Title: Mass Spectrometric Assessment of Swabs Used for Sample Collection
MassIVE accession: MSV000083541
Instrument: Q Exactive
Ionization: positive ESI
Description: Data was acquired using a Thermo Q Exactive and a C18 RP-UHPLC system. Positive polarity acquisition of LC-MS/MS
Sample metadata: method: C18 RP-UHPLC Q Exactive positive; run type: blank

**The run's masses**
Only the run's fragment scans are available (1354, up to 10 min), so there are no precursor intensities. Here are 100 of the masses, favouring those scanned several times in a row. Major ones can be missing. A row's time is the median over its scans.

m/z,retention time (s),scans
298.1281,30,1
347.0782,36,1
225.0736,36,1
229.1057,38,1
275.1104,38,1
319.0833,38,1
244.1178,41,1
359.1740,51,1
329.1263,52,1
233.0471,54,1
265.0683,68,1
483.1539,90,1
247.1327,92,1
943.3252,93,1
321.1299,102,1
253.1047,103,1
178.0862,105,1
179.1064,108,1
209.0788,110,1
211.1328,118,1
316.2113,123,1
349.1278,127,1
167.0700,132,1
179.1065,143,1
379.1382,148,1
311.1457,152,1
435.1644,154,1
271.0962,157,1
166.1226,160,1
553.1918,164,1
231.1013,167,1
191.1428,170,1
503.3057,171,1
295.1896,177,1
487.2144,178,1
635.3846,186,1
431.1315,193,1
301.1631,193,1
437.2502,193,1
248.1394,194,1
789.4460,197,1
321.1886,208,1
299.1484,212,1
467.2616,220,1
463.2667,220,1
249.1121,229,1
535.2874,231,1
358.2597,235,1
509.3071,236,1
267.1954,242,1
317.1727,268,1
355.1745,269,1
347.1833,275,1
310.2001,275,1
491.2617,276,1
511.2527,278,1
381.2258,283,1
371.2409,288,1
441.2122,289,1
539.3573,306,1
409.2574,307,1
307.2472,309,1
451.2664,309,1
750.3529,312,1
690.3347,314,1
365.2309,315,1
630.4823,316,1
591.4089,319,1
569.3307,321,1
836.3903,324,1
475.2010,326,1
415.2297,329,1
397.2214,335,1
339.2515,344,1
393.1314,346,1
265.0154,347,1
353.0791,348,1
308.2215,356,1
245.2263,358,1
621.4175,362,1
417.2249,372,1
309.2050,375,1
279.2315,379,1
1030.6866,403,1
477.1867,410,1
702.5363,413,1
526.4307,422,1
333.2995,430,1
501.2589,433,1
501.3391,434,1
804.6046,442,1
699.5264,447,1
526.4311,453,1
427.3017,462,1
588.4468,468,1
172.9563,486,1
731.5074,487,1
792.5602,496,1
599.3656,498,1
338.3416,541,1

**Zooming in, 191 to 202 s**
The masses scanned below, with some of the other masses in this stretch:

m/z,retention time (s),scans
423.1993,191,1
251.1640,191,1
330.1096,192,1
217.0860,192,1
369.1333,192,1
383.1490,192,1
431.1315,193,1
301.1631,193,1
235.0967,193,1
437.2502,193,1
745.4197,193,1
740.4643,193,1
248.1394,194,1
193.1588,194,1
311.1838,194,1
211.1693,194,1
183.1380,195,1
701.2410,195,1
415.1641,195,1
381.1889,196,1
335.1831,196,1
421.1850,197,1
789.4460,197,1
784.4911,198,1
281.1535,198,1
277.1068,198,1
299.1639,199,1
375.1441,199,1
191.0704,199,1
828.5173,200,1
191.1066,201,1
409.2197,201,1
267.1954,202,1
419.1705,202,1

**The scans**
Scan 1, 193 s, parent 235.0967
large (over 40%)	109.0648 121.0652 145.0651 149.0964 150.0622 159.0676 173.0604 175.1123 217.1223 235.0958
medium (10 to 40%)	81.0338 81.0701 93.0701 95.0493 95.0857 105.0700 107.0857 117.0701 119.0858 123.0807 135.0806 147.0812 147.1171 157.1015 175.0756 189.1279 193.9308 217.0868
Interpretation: Composition C13H15O4+; not identified further.
Annotated peaks:
81.0338 C5H5O+ loss of C8H10O3
81.0701 C6H9+ loss of C7H6O4
93.0701 C7H9+ loss of C6H6O4
95.0493 C6H7O+ loss of C7H8O3
95.0857 C7H11+ loss of C6H4O4
105.0700 C8H9+ loss of C5H6O4
107.0857 C8H11+ loss of C5H4O4
109.0648 C7H9O+ loss of C6H6O3
117.0701 C9H9+ loss of C4H6O4
119.0858 C9H11+ loss of C4H4O4
121.0652 C8H9O+ loss of C5H6O3
123.0807 C8H11O+ loss of C5H4O3
135.0806 C9H11O+ loss of C4H4O3
145.0651 C10H9O+ loss of C3H6O3
147.0812 C10H11O+ loss of C3H4O3
147.1171 C11H15+ loss of C2O4
149.0964 C10H13O+ loss of C3H2O3
157.1015 C12H13+ loss of CH2O4
173.0604 C11H9O2+ loss of C2H6O2
175.0756 C11H11O2+ loss of C2H4O2
217.0868 C13H13O3+ loss of H2O
235.0958 precursor

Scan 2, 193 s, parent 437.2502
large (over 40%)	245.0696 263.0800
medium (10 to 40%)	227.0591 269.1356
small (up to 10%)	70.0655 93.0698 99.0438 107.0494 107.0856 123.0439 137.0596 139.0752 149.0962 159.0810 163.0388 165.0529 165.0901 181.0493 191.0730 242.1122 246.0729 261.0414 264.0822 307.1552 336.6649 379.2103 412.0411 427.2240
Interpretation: Fragments with one fitting formula: 149.0962 C10H13O+, 123.0439 C7H7O2+, 107.0856 C8H11+, 93.0698 C7H9+, 70.0655 C4H8N+.

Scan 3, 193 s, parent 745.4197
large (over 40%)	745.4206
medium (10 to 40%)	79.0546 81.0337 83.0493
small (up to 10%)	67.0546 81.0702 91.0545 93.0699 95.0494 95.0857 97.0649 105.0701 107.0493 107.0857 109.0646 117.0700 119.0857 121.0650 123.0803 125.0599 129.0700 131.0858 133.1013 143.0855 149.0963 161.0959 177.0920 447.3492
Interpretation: Likely HO-PEG16-OH, OCCOCCOCCOCCOCCOCCOCCOCCOCCOCCOCCOCCOCCOCCOCCOCCO (C32H66O17, [M+Na]+). Class: Organooxygen compounds. Another ion of the same compound would help confirm this.
Annotated peaks:
67.0546 C5H7+
79.0546 C6H7+
81.0337 C5H5O+
81.0702 C6H9+
83.0493 C5H7O+
91.0545 C7H7+
93.0699 C7H9+
95.0494 C6H7O+
95.0857 C7H11+
97.0649 C6H9O+
105.0701 C8H9+
107.0493 C7H7O+
107.0857 C8H11+
109.0646 C7H9O+
117.0700 C9H9+
119.0857 C9H11+
121.0650 C8H9O+
123.0803 C8H11O+
125.0599 C7H9O2+
129.0700 C10H9+
131.0858 C10H11+
133.1013 C10H13+
143.0855 C11H11+
149.0963 C10H13O+
161.0959 C11H13O+
177.0920 C11H13O2+
745.4206 precursor

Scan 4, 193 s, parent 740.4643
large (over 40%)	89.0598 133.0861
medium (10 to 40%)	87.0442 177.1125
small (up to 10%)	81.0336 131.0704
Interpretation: Appears at about the same time as scan 3, and together they fit one molecule, C32H66O17, as [M+Na]+ there and [M+NH4]+ here. Likely HO-PEG16-OH, OCCOCCOCCOCCOCCOCCOCCOCCOCCOCCOCCOCCOCCOCCOCCOCCO (C32H66O17, [M+NH4]+). Class: Organooxygen compounds.
Annotated peaks:
81.0336 C5H5O+
87.0442 C4H7O2+
89.0598 C4H9O2+ from *CCOCCO
131.0704 C6H11O3+
133.0861 C6H13O3+ from *CCOCCOCCO
177.1125 C8H17O4+ from *CCOCCOCCOCCO
Candidates for C32H66O17 [M+NH4]+, with the chance of each:
83% HO-PEG16-OH, OCCOCCOCCOCCOCCOCCOCCOCCOCCOCCOCCOCCOCCOCCOCCOCCO
17% not listed

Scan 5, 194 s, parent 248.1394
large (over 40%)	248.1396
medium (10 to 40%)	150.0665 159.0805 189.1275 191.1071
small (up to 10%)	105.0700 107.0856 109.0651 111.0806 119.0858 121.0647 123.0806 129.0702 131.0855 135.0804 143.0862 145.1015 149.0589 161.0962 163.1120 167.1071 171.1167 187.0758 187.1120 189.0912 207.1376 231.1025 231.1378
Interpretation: [M+H]+ of C13H17N3O2; best candidate, uncertain: 3,N4-4-Oxo-(2E)-nonenal-cytosine, CCCCCC(=O)Cc1cnc2cc[nH]c(=O)n12.
Annotated peaks:
105.0700 C8H9+ loss of C5H9N3O2
107.0856 C8H11+ loss of C5H7N3O2
109.0651 C7H9O+ loss of C6H9N3O
111.0806 C7H11O+ loss of C6H7N3O
119.0858 C9H11+ loss of C4H7N3O2
121.0647 C8H9O+ loss of C5H9N3O
123.0806 C8H11O+ loss of C5H7N3O
129.0702 C10H9+ loss of C3H9N3O2
131.0855 C10H11+ loss of C3H7N3O2
135.0804 C9H11O+ loss of C4H7N3O
143.0862 C11H11+ loss of C2H7N3O2
145.1015 C11H13+ loss of C2H5N3O2
149.0589 C9H9O2+ loss of C4H9N3
150.0665 C7H8N3O+ loss of C6H10O
159.0805 C11H11O+ loss of C2H7N3O
161.0962 C11H13O+ loss of C2H5N3O
163.1120 C11H15O+ loss of C2H3N3O
167.1071 C10H15O2+ loss of C3H3N3
187.0758 C12H11O2+ loss of CH7N3
189.0912 C12H13O2+ loss of CH5N3
191.1071 C12H15O2+ loss of CH3N3
207.1376 C11H17N3O+•
248.1396 precursor
Candidates for C13H17N3O2 [M+H]+, with the chance of each:
52% 3,N4-4-Oxo-(2E)-nonenal-cytosine, CCCCCC(=O)Cc1cnc2cc[nH]c(=O)n12
4% 2-ethyl-N-(2-oxo-1,3-dihydrobenzimidazol-5-yl)butanamide, CCC(CC)C(=O)Nc1ccc2[nH]c(=O)[nH]c2c1
44% not listed

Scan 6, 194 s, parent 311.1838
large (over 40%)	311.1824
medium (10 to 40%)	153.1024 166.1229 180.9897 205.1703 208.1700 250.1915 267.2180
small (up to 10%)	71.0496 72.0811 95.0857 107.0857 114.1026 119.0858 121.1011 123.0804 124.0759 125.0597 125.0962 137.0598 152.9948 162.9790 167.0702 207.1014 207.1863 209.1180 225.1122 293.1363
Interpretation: Fragments with one fitting formula: 166.1229 C10H16NO+, 153.1024 C8H13N2O+, 125.0962 C8H13O+, 125.0597 C7H9O2+, 124.0759 C7H10NO+, 123.0804 C8H11O+, 121.1011 C9H13+, 119.0858 C9H11+, 114.1026 C5H12N3+, 107.0857 C8H11+, 95.0857 C7H11+, 72.0811 C4H10N+, 71.0496 C4H7O+.

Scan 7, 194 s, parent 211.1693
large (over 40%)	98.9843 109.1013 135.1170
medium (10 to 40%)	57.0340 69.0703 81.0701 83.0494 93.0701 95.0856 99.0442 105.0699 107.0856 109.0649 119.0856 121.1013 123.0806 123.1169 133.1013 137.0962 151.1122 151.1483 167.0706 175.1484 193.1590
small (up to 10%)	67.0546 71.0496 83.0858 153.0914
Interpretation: Ion C13H23O2+, likely [M+H]+ of C13H22O2; structure open.
Annotated peaks:
57.0340 C3H5O+ loss of C10H18O
67.0546 C5H7+ loss of C8H16O2
69.0703 C5H9+ loss of C8H14O2
71.0496 C4H7O+ loss of C9H16O
81.0701 C6H9+ loss of C7H14O2
83.0494 C5H7O+ loss of C8H16O
83.0858 C6H11+ loss of C7H12O2
93.0701 C7H9+ loss of C6H14O2
95.0856 C7H11+ loss of C6H12O2
99.0442 C5H7O2+ loss of C8H16
105.0699 C8H9+
107.0856 C8H11+ loss of C5H12O2
109.0649 C7H9O+ loss of C6H14O
109.1013 C8H13+ loss of C5H10O2
121.1013 C9H13+ loss of C4H10O2
123.0806 C8H11O+ loss of C5H12O
123.1169 C9H15+ loss of C4H8O2
133.1013 C10H13+
135.1170 C10H15+ loss of C3H8O2
137.0962 C9H13O+ loss of C4H10O
151.1122 C10H15O+ loss of C3H8O
151.1483 C11H19+ loss of C2H4O2
153.0914 C9H13O2+ loss of C4H10
175.1484 C13H19+ loss of 2 H2O
193.1590 C13H21O+ loss of H2O

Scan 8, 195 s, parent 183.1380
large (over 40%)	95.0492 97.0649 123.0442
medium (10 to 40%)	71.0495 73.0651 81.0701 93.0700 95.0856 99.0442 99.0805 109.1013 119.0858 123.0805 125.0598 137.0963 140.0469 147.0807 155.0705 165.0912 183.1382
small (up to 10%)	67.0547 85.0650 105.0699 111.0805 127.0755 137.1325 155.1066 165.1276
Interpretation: Ion C11H19O2+, likely [M+H]+ of C11H18O2; structure open.
Annotated peaks:
67.0547 C5H7+ loss of C6H12O2
71.0495 C4H7O+ loss of C7H12O
73.0651 C4H9O+ loss of C7H10O
81.0701 C6H9+ loss of C5H10O2
85.0650 C5H9O+ loss of C6H10O
93.0700 C7H9+ loss of C4H10O2
95.0492 C6H7O+ loss of C5H12O
95.0856 C7H11+ loss of C4H8O2
97.0649 C6H9O+ loss of C5H10O
99.0442 C5H7O2+ loss of C6H12
99.0805 C6H11O+ loss of C5H8O
105.0699 C8H9+
109.1013 C8H13+ loss of C3H6O2
111.0805 C7H11O+ loss of C4H8O
119.0858 C9H11+
123.0805 C8H11O+ loss of C3H8O
125.0598 C7H9O2+ loss of C4H10
127.0755 C7H11O2+ loss of C4H8
137.0963 C9H13O+ loss of C2H6O
137.1325 C10H17+ loss of CH2O2
155.1066 C9H15O2+ loss of C2H4
165.1276 C11H17O+ loss of H2O
183.1382 precursor

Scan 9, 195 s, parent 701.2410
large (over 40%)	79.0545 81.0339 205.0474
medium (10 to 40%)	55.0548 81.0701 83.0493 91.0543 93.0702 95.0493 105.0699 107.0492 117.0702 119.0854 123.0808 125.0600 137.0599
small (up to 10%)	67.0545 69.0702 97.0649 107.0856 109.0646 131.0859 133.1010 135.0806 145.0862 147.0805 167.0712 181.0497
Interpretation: Tentative formulas, best first: C28H46O18P+, score 0.57; C33H42NaO15+, score 0.19. The first would be C28H45O18P as [M+H]+. Under C28H46O18P+: assigned ions: 205.0474 C4H14O7P+, 181.0497 C9H9O4+, 167.0712 C9H11O3+, 147.0805 C10H11O+, 145.0862 C7H13O3+, 137.0599 C8H9O2+, 135.0806 C9H11O+, 133.1010 C10H13+, 131.0859 C10H11+, 125.0600 C7H9O2+, 123.0808 C8H11O+, 119.0854 C9H11+, 117.0702 C9H9+, 109.0646 C7H9O+, 107.0856 C8H11+, 107.0492 C7H7O+, 105.0699 C8H9+, 97.0649 C6H9O+, 95.0493 C6H7O+, 93.0702 C7H9+, 91.0543 C7H7+, 83.0493 C5H7O+, 81.0701 C6H9+, 81.0339 C5H5O+, 79.0545 C6H7+, 69.0702 C5H9+, 67.0545 C5H7+, 55.0548 C4H7+.

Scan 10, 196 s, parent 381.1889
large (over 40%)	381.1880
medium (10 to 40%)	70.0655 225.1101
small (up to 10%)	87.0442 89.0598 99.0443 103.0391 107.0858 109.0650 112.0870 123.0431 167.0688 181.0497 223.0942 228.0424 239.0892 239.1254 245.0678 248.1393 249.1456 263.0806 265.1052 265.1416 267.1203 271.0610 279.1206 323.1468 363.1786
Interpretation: Neutral losses: H2O to 363.1786. Fragments with one fitting formula: 112.0870 C5H10N3+, 109.0650 C7H9O+, 107.0858 C8H11+, 103.0391 C4H7O3+, 99.0443 C5H7O2+, 89.0598 C4H9O2+, 87.0442 C4H7O2+, 70.0655 C4H8N+.

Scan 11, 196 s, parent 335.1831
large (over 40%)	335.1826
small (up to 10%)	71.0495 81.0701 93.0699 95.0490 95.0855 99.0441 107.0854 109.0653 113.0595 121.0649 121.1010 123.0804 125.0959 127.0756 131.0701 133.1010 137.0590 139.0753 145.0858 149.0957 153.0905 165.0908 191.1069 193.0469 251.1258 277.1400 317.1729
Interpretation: Ion C17H28NaO5+, likely [M+Na]+ of C17H28O5; structure open. A better scan would help confirm this.
Annotated peaks:
71.0495 C4H7O+
81.0701 C6H9+
93.0699 C7H9+
95.0490 C6H7O+
95.0855 C7H11+
99.0441 C5H7O2+
107.0854 C8H11+
109.0653 C7H9O+
113.0595 C6H9O2+
121.0649 C8H9O+
121.1010 C9H13+
123.0804 C8H11O+
125.0959 C8H13O+
127.0756 C7H11O2+
131.0701 C6H11O3+
133.1010 C10H13+
137.0590 C8H9O2+ loss of C9H19NaO3
139.0753 C8H11O2+ loss of C9H17NaO3
145.0858 C7H13O3+ loss of C10H15NaO2
149.0957 C10H13O+ loss of C7H15NaO4
153.0905 C9H13O2+ loss of C8H15NaO3
165.0908 C10H13O2+ loss of C7H15NaO3
191.1069 C12H15O2+
193.0469 C8H10NaO4+ loss of C9H18O
251.1258 C12H20NaO4+ loss of C5H8O
277.1400 C14H22NaO4+ loss of C3H6O
317.1729 C17H26NaO4+ loss of H2O
335.1826 precursor

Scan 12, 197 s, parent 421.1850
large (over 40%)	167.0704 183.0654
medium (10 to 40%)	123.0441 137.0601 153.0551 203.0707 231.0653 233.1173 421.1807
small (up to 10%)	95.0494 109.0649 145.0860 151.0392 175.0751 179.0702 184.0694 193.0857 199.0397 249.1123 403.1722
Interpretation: Ion C22H29O8+, likely [M+H]+ of C22H28O8; structure open.
Annotated peaks:
95.0494 C6H7O+
109.0649 C7H9O+
123.0441 C7H7O2+
137.0601 C8H9O2+
145.0860 C7H13O3+
151.0392 C8H7O3+
153.0551 C8H9O3+
167.0704 C9H11O3+
175.0751 C11H11O2+
179.0702 C10H11O3+
183.0654 C9H11O4+
193.0857 C11H13O3+
199.0397 C12H7O3+
203.0707 C12H11O3+
231.0653 C13H11O4+ loss of C9H18O4
233.1173 C14H17O3+ loss of C8H12O5
249.1123 C14H17O4+ loss of C8H12O4
Candidates for C22H28O8 [M+H]+, with the chance of each:
16% COc1cc(CC2COCC2Cc2cc(OC)c(O)c(OC)c2O)cc(OC)c1O (in silico)
84% not listed

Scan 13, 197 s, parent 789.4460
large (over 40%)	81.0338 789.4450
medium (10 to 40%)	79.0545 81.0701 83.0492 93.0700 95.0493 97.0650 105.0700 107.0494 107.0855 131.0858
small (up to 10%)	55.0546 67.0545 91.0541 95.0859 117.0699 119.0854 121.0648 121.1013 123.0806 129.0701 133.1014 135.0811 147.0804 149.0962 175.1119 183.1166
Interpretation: [M+Na]+ of C34H70O18; best candidate, uncertain: HO-PEG17-OH, OCCOCCOCCOCCOCCOCCOCCOCCOCCOCCOCCOCCOCCOCCOCCOCCOCCO. Another ion of the same compound would help confirm this.
Annotated peaks:
55.0546 C4H7+
67.0545 C5H7+
79.0545 C6H7+
81.0338 C5H5O+
81.0701 C6H9+
83.0492 C5H7O+
91.0541 C7H7+
93.0700 C7H9+
95.0493 C6H7O+
95.0859 C7H11+
97.0650 C6H9O+
105.0700 C8H9+
107.0494 C7H7O+
107.0855 C8H11+
117.0699 C9H9+
119.0854 C9H11+
121.0648 C8H9O+
121.1013 C9H13+
123.0806 C8H11O+
129.0701 C10H9+
131.0858 C10H11+
133.1014 C10H13+
135.0811 C9H11O+
147.0804 C10H11O+
149.0962 C10H13O+
175.1119 C12H15O+
183.1166 C14H15+
789.4450 precursor

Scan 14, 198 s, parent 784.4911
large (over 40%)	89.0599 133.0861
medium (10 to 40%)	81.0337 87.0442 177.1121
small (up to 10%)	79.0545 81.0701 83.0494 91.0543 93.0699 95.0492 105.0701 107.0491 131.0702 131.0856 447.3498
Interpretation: Comes out with scan 13, and together they fit one molecule, C34H70O18, as [M+Na]+ there and [M+NH4]+ here. Likely HO-PEG17-OH, OCCOCCOCCOCCOCCOCCOCCOCCOCCOCCOCCOCCOCCOCCOCCOCCOCCO (C34H70O18, [M+NH4]+). A better scan would help confirm this.
Annotated peaks:
79.0545 C6H7+
81.0337 C5H5O+
81.0701 C6H9+
83.0494 C5H7O+
87.0442 C4H7O2+
89.0599 C4H9O2+ from *CCOCCO
91.0543 C7H7+
93.0699 C7H9+
95.0492 C6H7O+
105.0701 C8H9+
107.0491 C7H7O+
131.0702 C6H11O3+
131.0856 C10H11+
133.0861 C6H13O3+ from *CCOCCOCCO
177.1121 C8H17O4+ from *CCOCCOCCOCCO
Candidates for C34H70O18 [M+NH4]+, with the chance of each:
73% HO-PEG17-OH, OCCOCCOCCOCCOCCOCCOCCOCCOCCOCCOCCOCCOCCOCCOCCOCCOCCO
27% not listed

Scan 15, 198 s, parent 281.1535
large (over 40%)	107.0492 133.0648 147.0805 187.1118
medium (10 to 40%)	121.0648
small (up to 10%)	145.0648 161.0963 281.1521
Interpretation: Composition C19H21O2+; not identified further.
Annotated peaks:
107.0492 C7H7O+ loss of C12H14O
121.0648 C8H9O+ loss of C11H12O
133.0648 C9H9O+ loss of C10H12O
145.0648 C10H9O+ loss of C9H12O
147.0805 C10H11O+ loss of C9H10O
161.0963 C11H13O+ loss of C8H8O
187.1118 C13H15O+ loss of C6H6O
281.1521 precursor

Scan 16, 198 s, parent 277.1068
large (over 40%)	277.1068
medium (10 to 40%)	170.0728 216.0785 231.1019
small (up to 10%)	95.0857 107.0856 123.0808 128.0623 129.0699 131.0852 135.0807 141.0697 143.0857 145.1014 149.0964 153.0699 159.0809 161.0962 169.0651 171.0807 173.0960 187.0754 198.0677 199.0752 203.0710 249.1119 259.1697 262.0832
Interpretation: Ion C15H17O5+, likely [M+H]+ of C15H16O5; structure open.
Annotated peaks:
95.0857 C7H11+ loss of C8H6O5
107.0856 C8H11+ loss of C7H6O5
123.0808 C8H11O+ loss of C7H6O4
128.0623 C10H8+•
129.0699 C10H9+ loss of C5H8O5
131.0852 C10H11+ loss of C5H6O5
135.0807 C9H11O+ loss of C6H6O4
141.0697 C11H9+ loss of C4H8O5
143.0857 C11H11+ loss of C4H6O5
145.1014 C11H13+ loss of C4H4O5
149.0964 C10H13O+ loss of C5H4O4
153.0699 C12H9+ loss of C3H8O5
159.0809 C11H11O+ loss of C4H6O4
161.0962 C11H13O+ loss of C4H4O4
169.0651 C12H9O+ loss of C3H8O4
170.0728 C12H10O+•
171.0807 C12H11O+ loss of C3H6O4
173.0960 C12H13O+ loss of C3H4O4
187.0754 C12H11O2+ loss of C3H6O3
198.0677 C13H10O2+•
199.0752 C13H11O2+ loss of C2H6O3
203.0710 C12H11O3+ loss of C3H6O2
216.0785 C13H12O3+•
231.1019 C14H15O3+ loss of CH2O2
249.1119 C14H17O4+ loss of CO
277.1068 precursor

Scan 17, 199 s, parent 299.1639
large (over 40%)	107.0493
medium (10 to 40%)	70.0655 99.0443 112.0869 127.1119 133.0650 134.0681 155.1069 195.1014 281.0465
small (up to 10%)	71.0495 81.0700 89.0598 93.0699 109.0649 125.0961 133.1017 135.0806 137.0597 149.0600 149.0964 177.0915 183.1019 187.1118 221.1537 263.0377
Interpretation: Fragments with one fitting formula: 155.1069 C9H15O2+, 149.0964 C10H13O+, 135.0806 C9H11O+, 133.1017 C10H13+, 127.1119 C8H15O+, 125.0961 C8H13O+, 112.0869 C5H10N3+, 109.0649 C7H9O+, 107.0493 C7H7O+, 99.0443 C5H7O2+, 93.0699 C7H9+, 89.0598 C4H9O2+, 81.0700 C6H9+, 71.0495 C4H7O+, 70.0655 C4H8N+.

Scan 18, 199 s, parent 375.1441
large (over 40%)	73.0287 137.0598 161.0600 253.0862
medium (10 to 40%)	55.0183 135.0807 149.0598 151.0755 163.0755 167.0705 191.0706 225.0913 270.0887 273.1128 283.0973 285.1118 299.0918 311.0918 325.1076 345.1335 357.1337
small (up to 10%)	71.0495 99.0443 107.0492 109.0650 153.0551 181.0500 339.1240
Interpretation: Composition C20H23O7+; not identified further.
Annotated peaks:
55.0183 C3H3O+
71.0495 C4H7O+
73.0287 C3H5O2+
99.0443 C5H7O2+
107.0492 C7H7O+
109.0650 C7H9O+
135.0807 C9H11O+
137.0598 C8H9O2+
149.0598 C9H9O2+
151.0755 C9H11O2+
153.0551 C8H9O3+
161.0600 C10H9O2+
163.0755 C10H11O2+
167.0705 C9H11O3+
181.0500 C9H9O4+ loss of C11H14O3
191.0706 C11H11O3+ loss of C9H12O4
225.0913 C15H13O2+ loss of C5H10O5
253.0862 C16H13O3+ loss of C4H10O4
270.0887 C16H14O4+•
273.1128 C16H17O4+ loss of C4H6O3
283.0973 C17H15O4+ loss of C3H8O3
285.1118 C17H17O4+ loss of C3H6O3
299.0918 C17H15O5+ loss of C3H8O2
311.0918 C18H15O5+
325.1076 C19H17O5+
339.1240 C20H19O5+ loss of 2 H2O
345.1335 C19H21O6+ loss of CH2O
357.1337 C20H21O6+ loss of H2O

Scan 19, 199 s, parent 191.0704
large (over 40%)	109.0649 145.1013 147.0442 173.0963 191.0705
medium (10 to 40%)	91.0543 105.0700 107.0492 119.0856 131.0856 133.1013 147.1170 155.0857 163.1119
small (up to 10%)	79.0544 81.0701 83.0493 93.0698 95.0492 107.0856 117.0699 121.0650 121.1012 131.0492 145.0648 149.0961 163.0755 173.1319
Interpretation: Composition C11H11O3+; not identified further.
Annotated peaks:
79.0544 C6H7+ loss of C5H4O3
83.0493 C5H7O+ loss of C6H4O2
91.0543 C7H7+ loss of C4H4O3
93.0698 C7H9+ loss of C4H2O3
95.0492 C6H7O+ loss of C5H4O2
105.0700 C8H9+ loss of C3H2O3
107.0492 C7H7O+ loss of C4H4O2
107.0856 C8H11+ loss of C3O3
109.0649 C7H9O+ loss of C4H2O2
117.0699 C9H9+ loss of C2H2O3
119.0856 C9H11+ loss of C2O3
121.0650 C8H9O+ loss of C3H2O2
131.0492 C9H7O+ loss of C2H4O2
145.0648 C10H9O+ loss of CH2O2
147.0442 C9H7O2+ loss of C2H4O
163.0755 C10H11O2+ loss of CO
191.0705 precursor

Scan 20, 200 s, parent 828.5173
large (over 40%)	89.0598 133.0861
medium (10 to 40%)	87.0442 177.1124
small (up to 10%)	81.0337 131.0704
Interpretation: [M+NH4]+ of C36H74O19; best candidate, uncertain: OCCOCCOCCOCCOCCOCCOCCOCCOCCOCCOCCOCCOCCOCCOCCOCCOCCOCCO. Class: Organooxygen compounds.
Annotated peaks:
81.0337 C5H5O+
87.0442 C4H7O2+
89.0598 C4H9O2+
131.0704 C6H11O3+
133.0861 C6H13O3+
177.1124 C8H17O4+
Candidates for C36H74O19 [M+NH4]+, with the chance of each:
70% OCCOCCOCCOCCOCCOCCOCCOCCOCCOCCOCCOCCOCCOCCOCCOCCOCCOCCO
30% not listed

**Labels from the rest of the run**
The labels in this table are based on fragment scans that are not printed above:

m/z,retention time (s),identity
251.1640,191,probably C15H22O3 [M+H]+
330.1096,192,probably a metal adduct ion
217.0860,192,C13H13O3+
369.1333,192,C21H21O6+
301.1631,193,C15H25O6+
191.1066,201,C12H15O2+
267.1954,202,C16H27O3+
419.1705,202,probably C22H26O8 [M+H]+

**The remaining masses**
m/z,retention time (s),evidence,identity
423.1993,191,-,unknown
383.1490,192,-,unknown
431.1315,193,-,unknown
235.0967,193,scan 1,C13H15O4+
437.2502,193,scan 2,unknown
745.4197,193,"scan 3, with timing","probably [M+Na]+ of the molecule that gives 740.4643 (likely HO-PEG16-OH), usually a lab contaminant"
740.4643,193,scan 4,"likely HO-PEG16-OH, C32H66O17 [M+NH4]+, usually a lab contaminant"
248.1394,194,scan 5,"tentatively 3,N4-4-Oxo-(2E)-nonenal-cytosine, C13H17N3O2 [M+H]+"
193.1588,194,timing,probably [M+H-H2O]+ of the molecule that gives 211.1693 (C13H22O2)
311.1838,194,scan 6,unknown
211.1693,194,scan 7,probably C13H22O2 [M+H]+
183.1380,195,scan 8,probably C11H18O2 [M+H]+
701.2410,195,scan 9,unknown
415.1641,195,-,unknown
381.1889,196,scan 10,unknown
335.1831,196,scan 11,probably C17H28O5 [M+Na]+
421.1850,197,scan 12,probably C22H28O8 [M+H]+
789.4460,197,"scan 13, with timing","probably [M+Na]+ of the molecule that gives 784.4911 (likely HO-PEG17-OH), usually a lab contaminant"
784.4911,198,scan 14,"likely HO-PEG17-OH, C34H70O18 [M+NH4]+, usually a lab contaminant"
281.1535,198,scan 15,C19H21O2+
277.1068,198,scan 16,probably C15H16O5 [M+H]+
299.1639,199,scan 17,unknown
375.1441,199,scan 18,C20H23O7+
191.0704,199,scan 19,C11H11O3+
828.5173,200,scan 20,"tentatively OCCOCCOCCOCCOCCOCCOCCOCCOCCOCCOCCOCCOCCOCCOCCOCCOCCOCCO, C36H74O19 [M+NH4]+, usually a lab contaminant"
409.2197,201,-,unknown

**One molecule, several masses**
- At 193 s, 2 masses probably come from one molecule, likely HO-PEG16-OH (C32H66O17), usually a lab contaminant: 740.4643 [M+NH4]+ and 745.4197 [M+Na]+.
- At 194 s, 2 masses probably come from one molecule, C13H22O2: 211.1693 [M+H]+ and 193.1588 [M+H-H2O]+.
- At 198 s, 2 masses probably come from one molecule, likely HO-PEG17-OH (C34H70O18), usually a lab contaminant: 784.4911 [M+NH4]+ and 789.4460 [M+Na]+.